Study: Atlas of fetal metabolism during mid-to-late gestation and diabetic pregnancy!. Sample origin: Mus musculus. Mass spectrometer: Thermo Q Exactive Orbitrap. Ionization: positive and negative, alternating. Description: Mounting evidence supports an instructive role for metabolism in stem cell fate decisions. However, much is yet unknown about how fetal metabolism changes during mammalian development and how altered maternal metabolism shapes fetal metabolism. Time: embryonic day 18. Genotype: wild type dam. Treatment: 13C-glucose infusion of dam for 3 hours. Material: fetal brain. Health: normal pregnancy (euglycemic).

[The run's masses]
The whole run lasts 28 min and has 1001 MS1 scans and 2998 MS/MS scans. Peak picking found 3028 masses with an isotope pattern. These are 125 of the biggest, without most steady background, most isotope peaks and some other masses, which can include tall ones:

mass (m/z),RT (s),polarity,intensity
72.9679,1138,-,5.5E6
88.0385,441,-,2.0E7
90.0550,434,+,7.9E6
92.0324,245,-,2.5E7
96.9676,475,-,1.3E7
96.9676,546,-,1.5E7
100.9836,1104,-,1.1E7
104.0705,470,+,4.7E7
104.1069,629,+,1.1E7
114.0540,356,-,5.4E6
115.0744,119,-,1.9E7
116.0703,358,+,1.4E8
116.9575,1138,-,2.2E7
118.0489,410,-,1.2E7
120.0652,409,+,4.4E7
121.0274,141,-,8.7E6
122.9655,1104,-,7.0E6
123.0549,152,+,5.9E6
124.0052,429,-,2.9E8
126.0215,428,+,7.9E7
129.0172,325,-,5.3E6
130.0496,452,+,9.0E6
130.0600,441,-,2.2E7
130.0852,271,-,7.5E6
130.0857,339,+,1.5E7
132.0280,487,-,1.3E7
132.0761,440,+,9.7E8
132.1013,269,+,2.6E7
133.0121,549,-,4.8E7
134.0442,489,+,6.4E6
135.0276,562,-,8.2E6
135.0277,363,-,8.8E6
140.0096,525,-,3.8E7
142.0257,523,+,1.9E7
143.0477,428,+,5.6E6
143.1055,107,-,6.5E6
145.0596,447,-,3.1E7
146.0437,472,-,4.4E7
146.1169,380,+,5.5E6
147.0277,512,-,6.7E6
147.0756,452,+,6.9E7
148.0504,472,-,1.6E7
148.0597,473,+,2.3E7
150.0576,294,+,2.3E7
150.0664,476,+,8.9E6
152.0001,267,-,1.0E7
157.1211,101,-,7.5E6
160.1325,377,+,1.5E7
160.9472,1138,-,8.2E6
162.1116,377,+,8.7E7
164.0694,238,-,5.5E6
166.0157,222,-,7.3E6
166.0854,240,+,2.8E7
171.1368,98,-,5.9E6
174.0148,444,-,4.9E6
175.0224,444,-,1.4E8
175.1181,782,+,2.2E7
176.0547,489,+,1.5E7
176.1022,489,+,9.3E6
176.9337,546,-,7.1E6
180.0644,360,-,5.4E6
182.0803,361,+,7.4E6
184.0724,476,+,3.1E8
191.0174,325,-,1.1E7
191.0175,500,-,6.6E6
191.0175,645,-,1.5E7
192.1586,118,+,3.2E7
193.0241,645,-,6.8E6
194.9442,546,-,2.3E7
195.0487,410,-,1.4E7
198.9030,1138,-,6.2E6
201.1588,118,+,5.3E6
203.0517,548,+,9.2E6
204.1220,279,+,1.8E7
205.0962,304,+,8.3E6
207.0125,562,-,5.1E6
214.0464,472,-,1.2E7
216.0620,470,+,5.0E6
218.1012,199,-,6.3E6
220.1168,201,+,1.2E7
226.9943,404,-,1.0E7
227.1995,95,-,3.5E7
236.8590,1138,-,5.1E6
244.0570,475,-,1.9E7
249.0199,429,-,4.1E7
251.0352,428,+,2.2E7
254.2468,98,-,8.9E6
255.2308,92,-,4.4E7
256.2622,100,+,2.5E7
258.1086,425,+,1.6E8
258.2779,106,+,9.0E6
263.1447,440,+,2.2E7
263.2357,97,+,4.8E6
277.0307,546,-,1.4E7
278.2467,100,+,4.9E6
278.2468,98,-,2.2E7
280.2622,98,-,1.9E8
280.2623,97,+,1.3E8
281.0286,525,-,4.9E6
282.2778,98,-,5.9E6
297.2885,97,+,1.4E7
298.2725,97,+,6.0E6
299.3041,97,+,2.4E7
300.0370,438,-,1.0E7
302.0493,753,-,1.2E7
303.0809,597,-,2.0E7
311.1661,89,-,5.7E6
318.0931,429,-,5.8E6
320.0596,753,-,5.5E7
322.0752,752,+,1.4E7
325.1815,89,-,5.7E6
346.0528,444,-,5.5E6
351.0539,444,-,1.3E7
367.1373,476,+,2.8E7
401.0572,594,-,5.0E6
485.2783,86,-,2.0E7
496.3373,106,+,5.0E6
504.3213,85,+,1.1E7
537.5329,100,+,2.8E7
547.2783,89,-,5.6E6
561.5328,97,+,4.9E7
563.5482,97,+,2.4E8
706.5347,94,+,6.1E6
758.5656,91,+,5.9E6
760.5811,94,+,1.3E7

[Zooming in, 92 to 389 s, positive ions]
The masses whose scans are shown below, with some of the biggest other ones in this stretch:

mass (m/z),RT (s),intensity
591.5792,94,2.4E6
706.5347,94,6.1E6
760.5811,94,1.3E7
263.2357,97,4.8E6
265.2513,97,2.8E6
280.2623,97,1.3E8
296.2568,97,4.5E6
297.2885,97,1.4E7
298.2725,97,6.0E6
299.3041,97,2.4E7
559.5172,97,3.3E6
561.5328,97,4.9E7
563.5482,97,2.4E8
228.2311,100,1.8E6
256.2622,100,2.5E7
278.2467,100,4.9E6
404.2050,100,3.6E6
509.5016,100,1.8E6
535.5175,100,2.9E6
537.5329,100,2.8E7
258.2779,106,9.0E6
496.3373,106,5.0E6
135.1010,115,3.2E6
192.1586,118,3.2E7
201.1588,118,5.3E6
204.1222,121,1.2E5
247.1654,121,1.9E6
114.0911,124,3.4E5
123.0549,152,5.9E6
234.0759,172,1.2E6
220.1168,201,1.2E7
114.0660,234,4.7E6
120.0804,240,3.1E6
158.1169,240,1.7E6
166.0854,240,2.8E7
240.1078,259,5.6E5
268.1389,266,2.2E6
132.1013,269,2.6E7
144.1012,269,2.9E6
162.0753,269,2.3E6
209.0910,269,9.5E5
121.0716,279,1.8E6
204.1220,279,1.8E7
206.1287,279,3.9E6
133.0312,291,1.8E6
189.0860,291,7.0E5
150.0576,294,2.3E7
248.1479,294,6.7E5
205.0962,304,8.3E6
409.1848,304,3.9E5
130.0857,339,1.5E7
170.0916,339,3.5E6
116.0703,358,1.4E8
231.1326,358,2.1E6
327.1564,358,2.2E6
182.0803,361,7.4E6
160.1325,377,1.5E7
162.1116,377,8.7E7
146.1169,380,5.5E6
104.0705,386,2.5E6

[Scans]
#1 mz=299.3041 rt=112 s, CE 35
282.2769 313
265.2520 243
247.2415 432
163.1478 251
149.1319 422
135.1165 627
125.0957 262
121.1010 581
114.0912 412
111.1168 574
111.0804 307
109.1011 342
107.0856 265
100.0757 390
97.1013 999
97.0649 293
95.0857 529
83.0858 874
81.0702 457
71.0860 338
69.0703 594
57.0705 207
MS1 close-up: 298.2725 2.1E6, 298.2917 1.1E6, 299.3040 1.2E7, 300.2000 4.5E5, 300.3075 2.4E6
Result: Best ion formula, uncertain: C18H39N2O+. Estimated probability 0.63.
Annotated peaks:
- 163.1478 C12H19+
- 149.1319 C11H17+
- 135.1165 C10H15+
- 125.0957 C8H13O+
- 121.1010 C9H13+
- 114.0912 C6H12NO+
- 111.1168 C8H15+
- 111.0804 C7H11O+
- 109.1011 C8H13+
- 107.0856 C8H11+
- 100.0757 C5H10NO+
- 97.1013 C7H13+
- 97.0649 C6H9O+
- 95.0857 C7H11+
- 83.0858 C6H11+
- 81.0702 C6H9+
- 71.0860 C5H11+
- 69.0703 C5H9+
- 57.0705 C4H9+
Candidates for C18H38N2O [M+H]+, with the chance of each:
- 15% 12-aminooctadecanamide, CCCCCCC(N)CCCCCCCCCCC(N)=O
- 85% something else

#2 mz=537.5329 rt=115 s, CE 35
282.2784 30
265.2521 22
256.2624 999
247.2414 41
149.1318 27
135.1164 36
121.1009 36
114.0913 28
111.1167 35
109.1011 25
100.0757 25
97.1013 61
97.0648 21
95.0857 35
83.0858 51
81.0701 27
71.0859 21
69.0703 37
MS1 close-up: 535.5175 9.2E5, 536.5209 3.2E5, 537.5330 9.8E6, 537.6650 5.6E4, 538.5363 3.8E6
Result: Ion formula C34H69N2O2+; adduct and structure open. Estimated probability 0.90.
Annotated peaks:
- 256.2624 C16H34NO+
- 247.2414 C18H31+
- 97.1013 C7H13+
- 83.0858 C6H11+

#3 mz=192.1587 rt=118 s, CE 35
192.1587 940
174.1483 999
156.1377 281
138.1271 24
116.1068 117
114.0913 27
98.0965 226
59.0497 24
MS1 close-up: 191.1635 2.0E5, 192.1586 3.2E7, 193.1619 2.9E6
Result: [M+H]+ of Triisopropanolamine (C9H21NO3); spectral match. CC(O)CN(CC(C)O)CC(C)O.
Annotated peaks:
- 192.1587 C9H22NO3+ precursor
- 174.1483 C9H20NO2+
- 156.1377 C9H18NO+
- 138.1271 C9H16N+
- 116.1068 C6H14NO+
- 114.0913 C6H12NO+
- 98.0965 C6H12N+
- 59.0497 C3H7O+

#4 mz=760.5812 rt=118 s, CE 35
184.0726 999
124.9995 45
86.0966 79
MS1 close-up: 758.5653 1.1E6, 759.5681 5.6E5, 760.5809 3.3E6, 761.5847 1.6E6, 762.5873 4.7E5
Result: Level 3: PC 34:1 | C42H82NO8P | [M+H]+.
Annotated peaks:
- 184.0726 C5H15NO4P+
- 124.9995 C2H6O4P+
- 86.0966 C5H12N+

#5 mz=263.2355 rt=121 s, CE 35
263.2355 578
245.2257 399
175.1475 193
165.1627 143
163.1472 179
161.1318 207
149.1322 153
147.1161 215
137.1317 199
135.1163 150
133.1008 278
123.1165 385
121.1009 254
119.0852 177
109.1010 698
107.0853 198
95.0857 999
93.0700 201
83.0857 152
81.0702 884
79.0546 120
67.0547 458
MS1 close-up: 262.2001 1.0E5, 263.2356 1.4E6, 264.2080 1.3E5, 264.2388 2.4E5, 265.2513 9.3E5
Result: Ion formula C18H31O+; adduct and structure open. Estimated probability 1.00. Class: Fatty Acyls.
Annotated peaks:
- 263.2355 C18H31O+ precursor
- 245.2257 C18H29+
- 175.1475 C13H19+
- 165.1627 C12H21+
- 163.1472 C12H19+
- 161.1318 C12H17+
- 149.1322 C11H17+
- 147.1161 C11H15+
- 137.1317 C10H17+
- 135.1163 C10H15+
- 133.1008 C10H13+
- 123.1165 C9H15+
- 121.1009 C9H13+
- 119.0852 C9H11+
- 109.1010 C8H13+
- 107.0853 C8H11+
- 95.0857 C7H11+
- 93.0700 C7H9+
- 83.0857 C6H11+
- 81.0702 C6H9+
- 79.0546 C6H7+
- 67.0547 C5H7+

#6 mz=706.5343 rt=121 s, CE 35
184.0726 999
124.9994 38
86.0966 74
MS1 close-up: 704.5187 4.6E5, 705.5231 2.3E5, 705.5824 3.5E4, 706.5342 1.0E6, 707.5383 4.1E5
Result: Level 3: PC 30:0 | C38H76NO8P | [M+H]+.
Annotated peaks:
- 184.0726 C5H15NO4P+
- 86.0966 C5H12N+

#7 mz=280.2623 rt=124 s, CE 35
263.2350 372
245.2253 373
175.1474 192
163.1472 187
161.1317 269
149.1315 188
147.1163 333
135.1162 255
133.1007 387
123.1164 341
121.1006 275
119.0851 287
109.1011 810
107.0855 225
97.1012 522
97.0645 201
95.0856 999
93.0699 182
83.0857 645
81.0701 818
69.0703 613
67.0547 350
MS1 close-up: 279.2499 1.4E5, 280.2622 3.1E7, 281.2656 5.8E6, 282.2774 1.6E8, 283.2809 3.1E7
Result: A weak lead: FA 18:2 amide, C18H33NO, [M+H]+. Estimated probability 0.66.
Annotated peaks:
- 245.2253 C18H29+
- 163.1472 C12H19+
- 149.1315 C11H17+
- 147.1163 C11H15+
- 135.1162 C10H15+
- 133.1007 C10H13+
- 123.1164 C9H15+
- 121.1006 C9H13+
- 119.0851 C9H11+
- 109.1011 C8H13+
- 107.0855 C8H11+
- 97.1012 C7H13+
- 97.0645 C6H9O+
- 95.0856 C7H11+
- 93.0699 C7H9+
- 83.0857 C6H11+
- 81.0701 C6H9+
- 69.0703 C5H9+
- 67.0547 C5H7+

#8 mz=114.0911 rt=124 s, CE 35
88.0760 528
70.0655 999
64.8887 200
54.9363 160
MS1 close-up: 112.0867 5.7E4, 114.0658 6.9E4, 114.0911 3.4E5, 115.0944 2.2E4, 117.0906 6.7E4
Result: Ion formula C6H12NO+; adduct and structure open. Estimated probability 0.92.
Annotated peaks:
- 88.0760 C4H10NO+
- 70.0655 C4H8N+
Candidates for C6H11NO [M+H]+, with the chance of each:
- 14% 2,4,5-trimethyl-2,5-dihydro-1,3-oxazole, CC1=NC(C)OC1C
- 86% something else

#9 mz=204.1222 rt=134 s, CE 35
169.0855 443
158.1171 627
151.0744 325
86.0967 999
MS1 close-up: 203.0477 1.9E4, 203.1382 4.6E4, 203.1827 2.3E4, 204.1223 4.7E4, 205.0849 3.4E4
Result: Ion formula C9H18NO4+; adduct and structure open. Estimated probability 1.00.
Annotated peaks:
- 169.0855 C9H13O3+
- 158.1171 C8H16NO2+
- 151.0744 C9H11O2+
- 86.0967 C5H12N+

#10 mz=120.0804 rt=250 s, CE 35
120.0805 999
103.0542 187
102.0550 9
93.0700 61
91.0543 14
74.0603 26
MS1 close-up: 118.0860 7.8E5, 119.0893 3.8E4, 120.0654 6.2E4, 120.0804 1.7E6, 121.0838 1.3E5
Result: Ion formula C8H10N+; adduct and structure open. May be an in-source fragment. Estimated probability 1.00.
Annotated peaks:
- 120.0805 C8H10N+ precursor
- 103.0542 C8H7+
- 93.0700 C7H9+
- 91.0543 C7H7+

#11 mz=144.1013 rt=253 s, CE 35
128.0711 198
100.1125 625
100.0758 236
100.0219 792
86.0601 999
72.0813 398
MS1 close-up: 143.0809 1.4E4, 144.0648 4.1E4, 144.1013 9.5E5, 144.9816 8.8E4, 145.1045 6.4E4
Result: Ion formula C7H14NO2+; adduct and structure open. Estimated probability 0.90.
Annotated peaks:
- 128.0711 C6H10NO2+
- 100.1125 C6H14N+
- 100.0758 C5H10NO+
- 86.0601 C4H8NO+
- 72.0813 C4H10N+

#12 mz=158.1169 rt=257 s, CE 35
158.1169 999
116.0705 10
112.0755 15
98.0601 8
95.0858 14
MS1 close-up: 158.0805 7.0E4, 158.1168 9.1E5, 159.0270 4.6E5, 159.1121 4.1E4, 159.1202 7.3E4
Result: C8H16NO2+; most likely C8H15NO2 as [M+H]+. No structure assigned. Estimated probability 0.98.
Annotated peaks:
- 158.1169 C8H16NO2+ precursor
- 116.0705 C5H10NO2+
- 112.0755 C6H10NO+
- 98.0601 C5H8NO+
- 95.0858 C7H11+

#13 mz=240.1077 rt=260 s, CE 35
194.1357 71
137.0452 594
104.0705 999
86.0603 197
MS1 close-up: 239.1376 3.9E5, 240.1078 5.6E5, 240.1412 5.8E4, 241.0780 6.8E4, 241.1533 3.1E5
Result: C9H14N5O3+; most likely C9H13N5O3 as [M+H]+. No structure assigned. Estimated probability 0.96.
Annotated peaks:
- 137.0452 C5H5N4O+
- 104.0705 C4H10NO2+
- 86.0603 C4H8NO+

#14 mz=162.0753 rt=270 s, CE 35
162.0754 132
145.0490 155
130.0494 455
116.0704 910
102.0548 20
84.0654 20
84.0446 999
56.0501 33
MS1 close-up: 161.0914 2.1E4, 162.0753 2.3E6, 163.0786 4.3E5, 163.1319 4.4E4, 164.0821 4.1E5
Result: Glutamic acid gamma methyl ester, C6H11NO4, [M+H]+, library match (level 2). SMILES C(CC(N)C(=O)O)C(=O)OC.
Annotated peaks:
- 162.0754 C6H12NO4+ precursor
- 145.0490 C6H9O4+
- 130.0494 C5H8NO3+
- 116.0704 C5H10NO2+
- 102.0548 C4H8NO2+ from *CCC(N)C(=O)O
- 84.0446 C4H6NO+
- 56.0501 C3H6N+

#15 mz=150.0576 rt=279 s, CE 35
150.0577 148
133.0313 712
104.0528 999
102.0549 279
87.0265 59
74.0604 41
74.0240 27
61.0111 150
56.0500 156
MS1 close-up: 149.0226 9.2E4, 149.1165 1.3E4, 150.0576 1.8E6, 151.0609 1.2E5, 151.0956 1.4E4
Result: [M+H]+, C5H11NO2S, CSCCC(N)C(=O)O, Methionine [level 2]. Belongs to Organic acids and derivatives / Carboxylic acids and derivatives.
Annotated peaks:
- 150.0577 C5H12NO2S+ precursor
- 133.0313 C5H9O2S+
- 104.0528 C4H10NS+
- 102.0549 C4H8NO2+
- 87.0265 C4H7S+
- 74.0604 C3H8NO+
- 74.0240 C2H4NO2+
- 61.0111 C2H5S+
- 56.0500 C3H6N+

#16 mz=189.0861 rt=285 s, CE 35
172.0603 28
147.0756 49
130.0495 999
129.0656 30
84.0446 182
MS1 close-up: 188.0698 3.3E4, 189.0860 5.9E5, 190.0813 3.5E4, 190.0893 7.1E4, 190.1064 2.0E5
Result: Putatively Aceglutamide (C7H12N2O4, [M+H]+): CC(=O)NC(CCC(N)=O)C(=O)O. Class: Carboxylic acids and derivatives.
Annotated peaks:
- 172.0603 C7H10NO4+
- 147.0756 C5H11N2O3+
- 130.0495 C5H8NO3+
- 129.0656 C5H9N2O2+
- 84.0446 C4H6NO+

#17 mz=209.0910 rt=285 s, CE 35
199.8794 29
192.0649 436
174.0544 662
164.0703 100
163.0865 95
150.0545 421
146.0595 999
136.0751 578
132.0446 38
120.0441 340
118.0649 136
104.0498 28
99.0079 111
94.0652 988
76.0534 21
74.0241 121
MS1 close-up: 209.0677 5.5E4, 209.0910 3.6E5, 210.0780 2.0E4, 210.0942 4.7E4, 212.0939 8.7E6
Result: Level 2: Kynurenine | C10H12N2O3 | [M+H]+ | Nc1ccccc1C(=O)CC(N)C(=O)O.
Annotated peaks:
- 192.0649 C10H10NO3+
- 174.0544 C10H8NO2+
- 164.0703 C9H10NO2+
- 163.0865 C9H11N2O+
- 150.0545 C8H8NO2+
- 146.0595 C9H8NO+
- 136.0751 C8H10NO+ from *CC(=O)c1ccccc1N
- 132.0446 C8H6NO+
- 120.0441 C7H6NO+ from *C(=O)c1ccccc1N
- 118.0649 C8H8N+
- 104.0498 C7H6N+
- 99.0079 C4H3O3+
- 94.0652 C6H8N+ from *c1ccccc1N
- 74.0241 C2H4NO2+

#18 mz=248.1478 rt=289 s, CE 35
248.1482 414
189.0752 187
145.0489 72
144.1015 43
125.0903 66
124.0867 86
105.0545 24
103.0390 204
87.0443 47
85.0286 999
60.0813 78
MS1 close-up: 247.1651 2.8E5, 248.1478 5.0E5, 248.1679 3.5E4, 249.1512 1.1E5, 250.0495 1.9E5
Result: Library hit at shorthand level: CAR 4:0;O | C11H21NO5 | [M+H]+.
Annotated peaks:
- 248.1482 C11H22NO5+ precursor
- 189.0752 C8H13O5+
- 144.1015 C7H14NO2+
- 103.0390 C4H7O3+
- 85.0286 C4H5O2+
- 60.0813 C3H10N+

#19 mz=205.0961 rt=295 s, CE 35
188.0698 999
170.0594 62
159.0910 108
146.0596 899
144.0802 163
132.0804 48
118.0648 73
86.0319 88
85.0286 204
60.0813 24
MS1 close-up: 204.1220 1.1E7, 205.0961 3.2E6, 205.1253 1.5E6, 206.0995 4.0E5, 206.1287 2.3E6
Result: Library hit: Tryptophan; C11H12N2O2; [M+H]+; NC(Cc1c[nH]c2ccccc12)C(=O)O. The isomer O=C(O)CNCc1c[nH]c2ccccc12 fits about as well.
Annotated peaks:
- 188.0698 C11H10NO2+
- 170.0594 C11H8NO+
- 159.0910 C10H11N2+
- 146.0596 C9H8NO+
- 144.0802 C10H10N+
- 132.0804 C9H10N+
- 118.0648 C8H8N+

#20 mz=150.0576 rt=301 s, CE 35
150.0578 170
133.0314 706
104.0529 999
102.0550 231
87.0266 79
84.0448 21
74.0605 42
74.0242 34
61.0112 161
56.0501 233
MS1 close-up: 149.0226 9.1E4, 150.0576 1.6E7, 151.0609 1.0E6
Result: Level 2: Methionine | C5H11NO2S | [M+H]+ | CSCCC(N)C(=O)O. Compound class: Carboxylic acids and derivatives.
Annotated peaks:
- 150.0578 C5H12NO2S+ precursor
- 133.0314 C5H9O2S+
- 104.0529 C4H10NS+
- 102.0550 C4H8NO2+
- 87.0266 C4H7S+
- 84.0448 C4H6NO+
- 74.0605 C3H8NO+
- 74.0242 C2H4NO2+
- 61.0112 C2H5S+
- 56.0501 C3H6N+

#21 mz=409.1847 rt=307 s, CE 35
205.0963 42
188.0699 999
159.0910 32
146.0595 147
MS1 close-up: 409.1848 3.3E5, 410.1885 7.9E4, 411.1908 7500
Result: This mass peaks at the same time as that of scan 19, and the two masses fit one molecule, C11H12N2O2, as [M+H]+ there and [2M+H]+ here. The ion is then C22H25N4O4+.
Annotated peaks:
- 205.0963 C11H13N2O2+
- 188.0699 C11H10NO2+
- 146.0595 C9H8NO+

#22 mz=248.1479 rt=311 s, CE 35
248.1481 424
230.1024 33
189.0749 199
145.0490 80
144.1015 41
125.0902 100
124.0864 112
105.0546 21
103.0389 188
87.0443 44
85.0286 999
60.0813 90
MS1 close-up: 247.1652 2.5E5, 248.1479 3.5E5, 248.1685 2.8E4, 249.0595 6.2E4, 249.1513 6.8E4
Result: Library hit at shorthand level: CAR 4:0;O | C11H21NO5 | [M+H]+. Belongs to acylcarnitine.
Annotated peaks:
- 248.1481 C11H22NO5+ precursor
- 189.0749 C8H13O5+
- 144.1015 C7H14NO2+
- 103.0389 C4H7O3+
- 85.0286 C4H5O2+
- 60.0813 C3H10N+

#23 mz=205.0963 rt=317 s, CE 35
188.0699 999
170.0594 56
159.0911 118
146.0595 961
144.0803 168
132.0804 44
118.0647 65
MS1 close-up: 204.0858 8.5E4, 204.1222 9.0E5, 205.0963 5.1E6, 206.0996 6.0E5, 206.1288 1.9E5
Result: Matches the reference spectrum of Tryptophan. Formula C11H12N2O2, ion [M+H]+, structure C(c1c[nH]c2ccccc12)C(N)C(=O)O. Ambiguous: O=C(O)CNCc1c[nH]c2ccccc12 fits too. (Indoles and derivatives).
Annotated peaks:
- 188.0699 C11H10NO2+
- 170.0594 C11H8NO+
- 159.0911 C10H11N2+
- 146.0595 C9H8NO+
- 144.0803 C10H10N+
- 132.0804 C9H10N+
- 118.0647 C8H8N+

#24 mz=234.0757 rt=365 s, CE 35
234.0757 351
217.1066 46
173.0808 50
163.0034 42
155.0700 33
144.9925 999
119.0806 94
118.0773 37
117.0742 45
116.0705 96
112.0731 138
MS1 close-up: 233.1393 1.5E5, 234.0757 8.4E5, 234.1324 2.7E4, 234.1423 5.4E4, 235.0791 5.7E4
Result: C7H17NNaO4S+; most likely C7H17NO4S as [M+Na]+. No structure assigned. Estimated probability 0.77. Class: Organic sulfonic acids and derivatives.
Annotated peaks:
- 234.0757 C7H17NNaO4S+ precursor
- 163.0034 C3H8NaO4S+
- 144.9925 C3H6NaO3S+
- 116.0705 C5H10NO2+
- 112.0731 C4H11NNaO+
Candidates for C7H17NO4S [M+Na]+, with the chance of each:
- 37% C[N+](C)(CCO)CCCS(=O)(=O)[O-]
- 3% CCN(CCO)CCCS(=O)(=O)O (in silico)
- 60% something else

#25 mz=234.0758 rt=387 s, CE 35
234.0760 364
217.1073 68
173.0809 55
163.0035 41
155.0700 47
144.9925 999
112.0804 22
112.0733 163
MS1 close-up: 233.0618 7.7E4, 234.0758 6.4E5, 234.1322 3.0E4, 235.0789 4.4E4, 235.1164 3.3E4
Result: Tentatively C[N+](C)(CCO)CCCS(=O)(=O)[O-] (C7H17NO4S, [M+Na]+). Estimated probability 0.58.
Annotated peaks:
- 234.0760 C7H17NNaO4S+ precursor
- 163.0035 C3H8NaO4S+
- 144.9925 C3H6NaO3S+
- 112.0733 C4H11NNaO+
Candidates for C7H17NO4S [M+Na]+, with the chance of each:
- 58% C[N+](C)(CCO)CCCS(=O)(=O)[O-]
- 42% something else

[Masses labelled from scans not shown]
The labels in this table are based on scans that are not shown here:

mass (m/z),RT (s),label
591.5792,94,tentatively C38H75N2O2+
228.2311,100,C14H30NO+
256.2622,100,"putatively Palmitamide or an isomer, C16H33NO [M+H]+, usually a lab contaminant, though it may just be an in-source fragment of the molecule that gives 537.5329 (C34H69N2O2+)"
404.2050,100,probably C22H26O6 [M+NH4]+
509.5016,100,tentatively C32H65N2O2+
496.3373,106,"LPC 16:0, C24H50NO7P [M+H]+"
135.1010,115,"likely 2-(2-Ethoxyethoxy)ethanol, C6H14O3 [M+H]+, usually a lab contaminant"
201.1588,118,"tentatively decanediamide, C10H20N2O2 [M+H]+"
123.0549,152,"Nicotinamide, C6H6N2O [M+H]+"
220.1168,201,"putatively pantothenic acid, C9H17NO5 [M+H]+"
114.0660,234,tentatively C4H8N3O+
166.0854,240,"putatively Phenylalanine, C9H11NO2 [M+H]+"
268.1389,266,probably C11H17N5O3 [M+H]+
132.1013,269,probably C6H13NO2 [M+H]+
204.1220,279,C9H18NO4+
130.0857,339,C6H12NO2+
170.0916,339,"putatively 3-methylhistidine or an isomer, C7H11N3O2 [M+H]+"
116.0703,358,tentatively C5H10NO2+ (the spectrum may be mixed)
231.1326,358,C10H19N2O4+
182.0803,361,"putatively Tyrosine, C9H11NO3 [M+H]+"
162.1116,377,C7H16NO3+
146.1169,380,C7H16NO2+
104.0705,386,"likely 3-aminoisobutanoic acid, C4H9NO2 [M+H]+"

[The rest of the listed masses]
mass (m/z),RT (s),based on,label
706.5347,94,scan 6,"PC 30:0, C38H76NO8P [M+H]+"
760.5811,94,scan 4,"PC 34:1, C42H82NO8P [M+H]+"
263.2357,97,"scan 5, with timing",probably [M+H-NH3]+ of the molecule that gives 280.2623 (tentatively FA 18:2 amide)
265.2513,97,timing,probably [M+H-NH3]+ of the molecule that gives 299.3041 (tentatively C18H35NO)
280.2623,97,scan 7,"tentatively FA 18:2 amide, C18H33NO [M+H]+"
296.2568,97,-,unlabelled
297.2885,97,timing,probably [M+NH4]+ of the molecule that gives 280.2623 (tentatively FA 18:2 amide)
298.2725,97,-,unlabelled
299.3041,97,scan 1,"tentatively C18H39N2O+, which with 563.5482 and 265.2513 fits [M+NH4]+ of C18H35NO"
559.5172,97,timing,probably [2M+H]+ of the molecule that gives 280.2623 (tentatively FA 18:2 amide)
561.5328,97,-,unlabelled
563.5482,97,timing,probably [2M+H]+ of the molecule that gives 299.3041 (tentatively C18H35NO)
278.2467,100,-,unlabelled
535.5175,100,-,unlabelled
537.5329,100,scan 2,C34H69N2O2+
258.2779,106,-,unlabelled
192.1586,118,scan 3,"putatively Triisopropanolamine, C9H21NO3 [M+H]+, usually a lab contaminant"
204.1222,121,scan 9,C9H18NO4+
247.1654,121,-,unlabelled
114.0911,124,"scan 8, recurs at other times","C6H12NO+ (perhaps background, or a peak's tail)"
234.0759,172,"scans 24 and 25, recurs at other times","tentatively C[N+](C)(CCO)CCCS(=O)(=O)[O-], C7H17NO4S [M+Na]+, usually a lab contaminant (perhaps background, or a peak's tail)"
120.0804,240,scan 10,C8H10N+
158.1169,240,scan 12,probably C8H15NO2 [M+H]+
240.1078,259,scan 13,probably C9H13N5O3 [M+H]+
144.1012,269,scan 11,C7H14NO2+
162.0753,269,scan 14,"putatively Glutamic acid gamma methyl ester, C6H11NO4 [M+H]+"
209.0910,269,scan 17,"putatively Kynurenine, C10H12N2O3 [M+H]+"
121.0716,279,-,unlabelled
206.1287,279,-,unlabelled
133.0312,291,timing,probably [M+H-NH3]+ of the molecule that gives 150.0576 (putatively Methionine)
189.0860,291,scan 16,"putatively Aceglutamide, C7H12N2O4 [M+H]+"
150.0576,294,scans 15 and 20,"putatively Methionine, C5H11NO2S [M+H]+"
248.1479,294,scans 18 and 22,"putatively CAR 4:0;O, C11H21NO5 [M+H]+"
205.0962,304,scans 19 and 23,"putatively Tryptophan or an isomer, C11H12N2O2 [M+H]+"
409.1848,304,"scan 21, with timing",probably [2M+H]+ of the molecule that gives 205.0962 (putatively Tryptophan or an isomer)
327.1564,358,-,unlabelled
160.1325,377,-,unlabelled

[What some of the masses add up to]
- At 97 s, 4 masses probably come from one molecule, tentatively FA 18:2 amide (C18H33NO): 280.2623 [M+H]+, 297.2885 [M+NH4]+, 559.5172 [2M+H]+ and 263.2357 [M+H-NH3]+.
- At 97 s, 3 masses probably come from one molecule, C18H35NO: 299.3041 [M+NH4]+, 563.5482 [2M+H]+ and 265.2513 [M+H-NH3]+.
- At 294 s, 2 masses probably come from one molecule, putatively Methionine (C5H11NO2S): 150.0576 [M+H]+ and 133.0312 [M+H-NH3]+.
- At 304 s, 2 masses probably come from one molecule, putatively Tryptophan or an isomer (C11H12N2O2): 205.0962 [M+H]+ and 409.1848 [2M+H]+.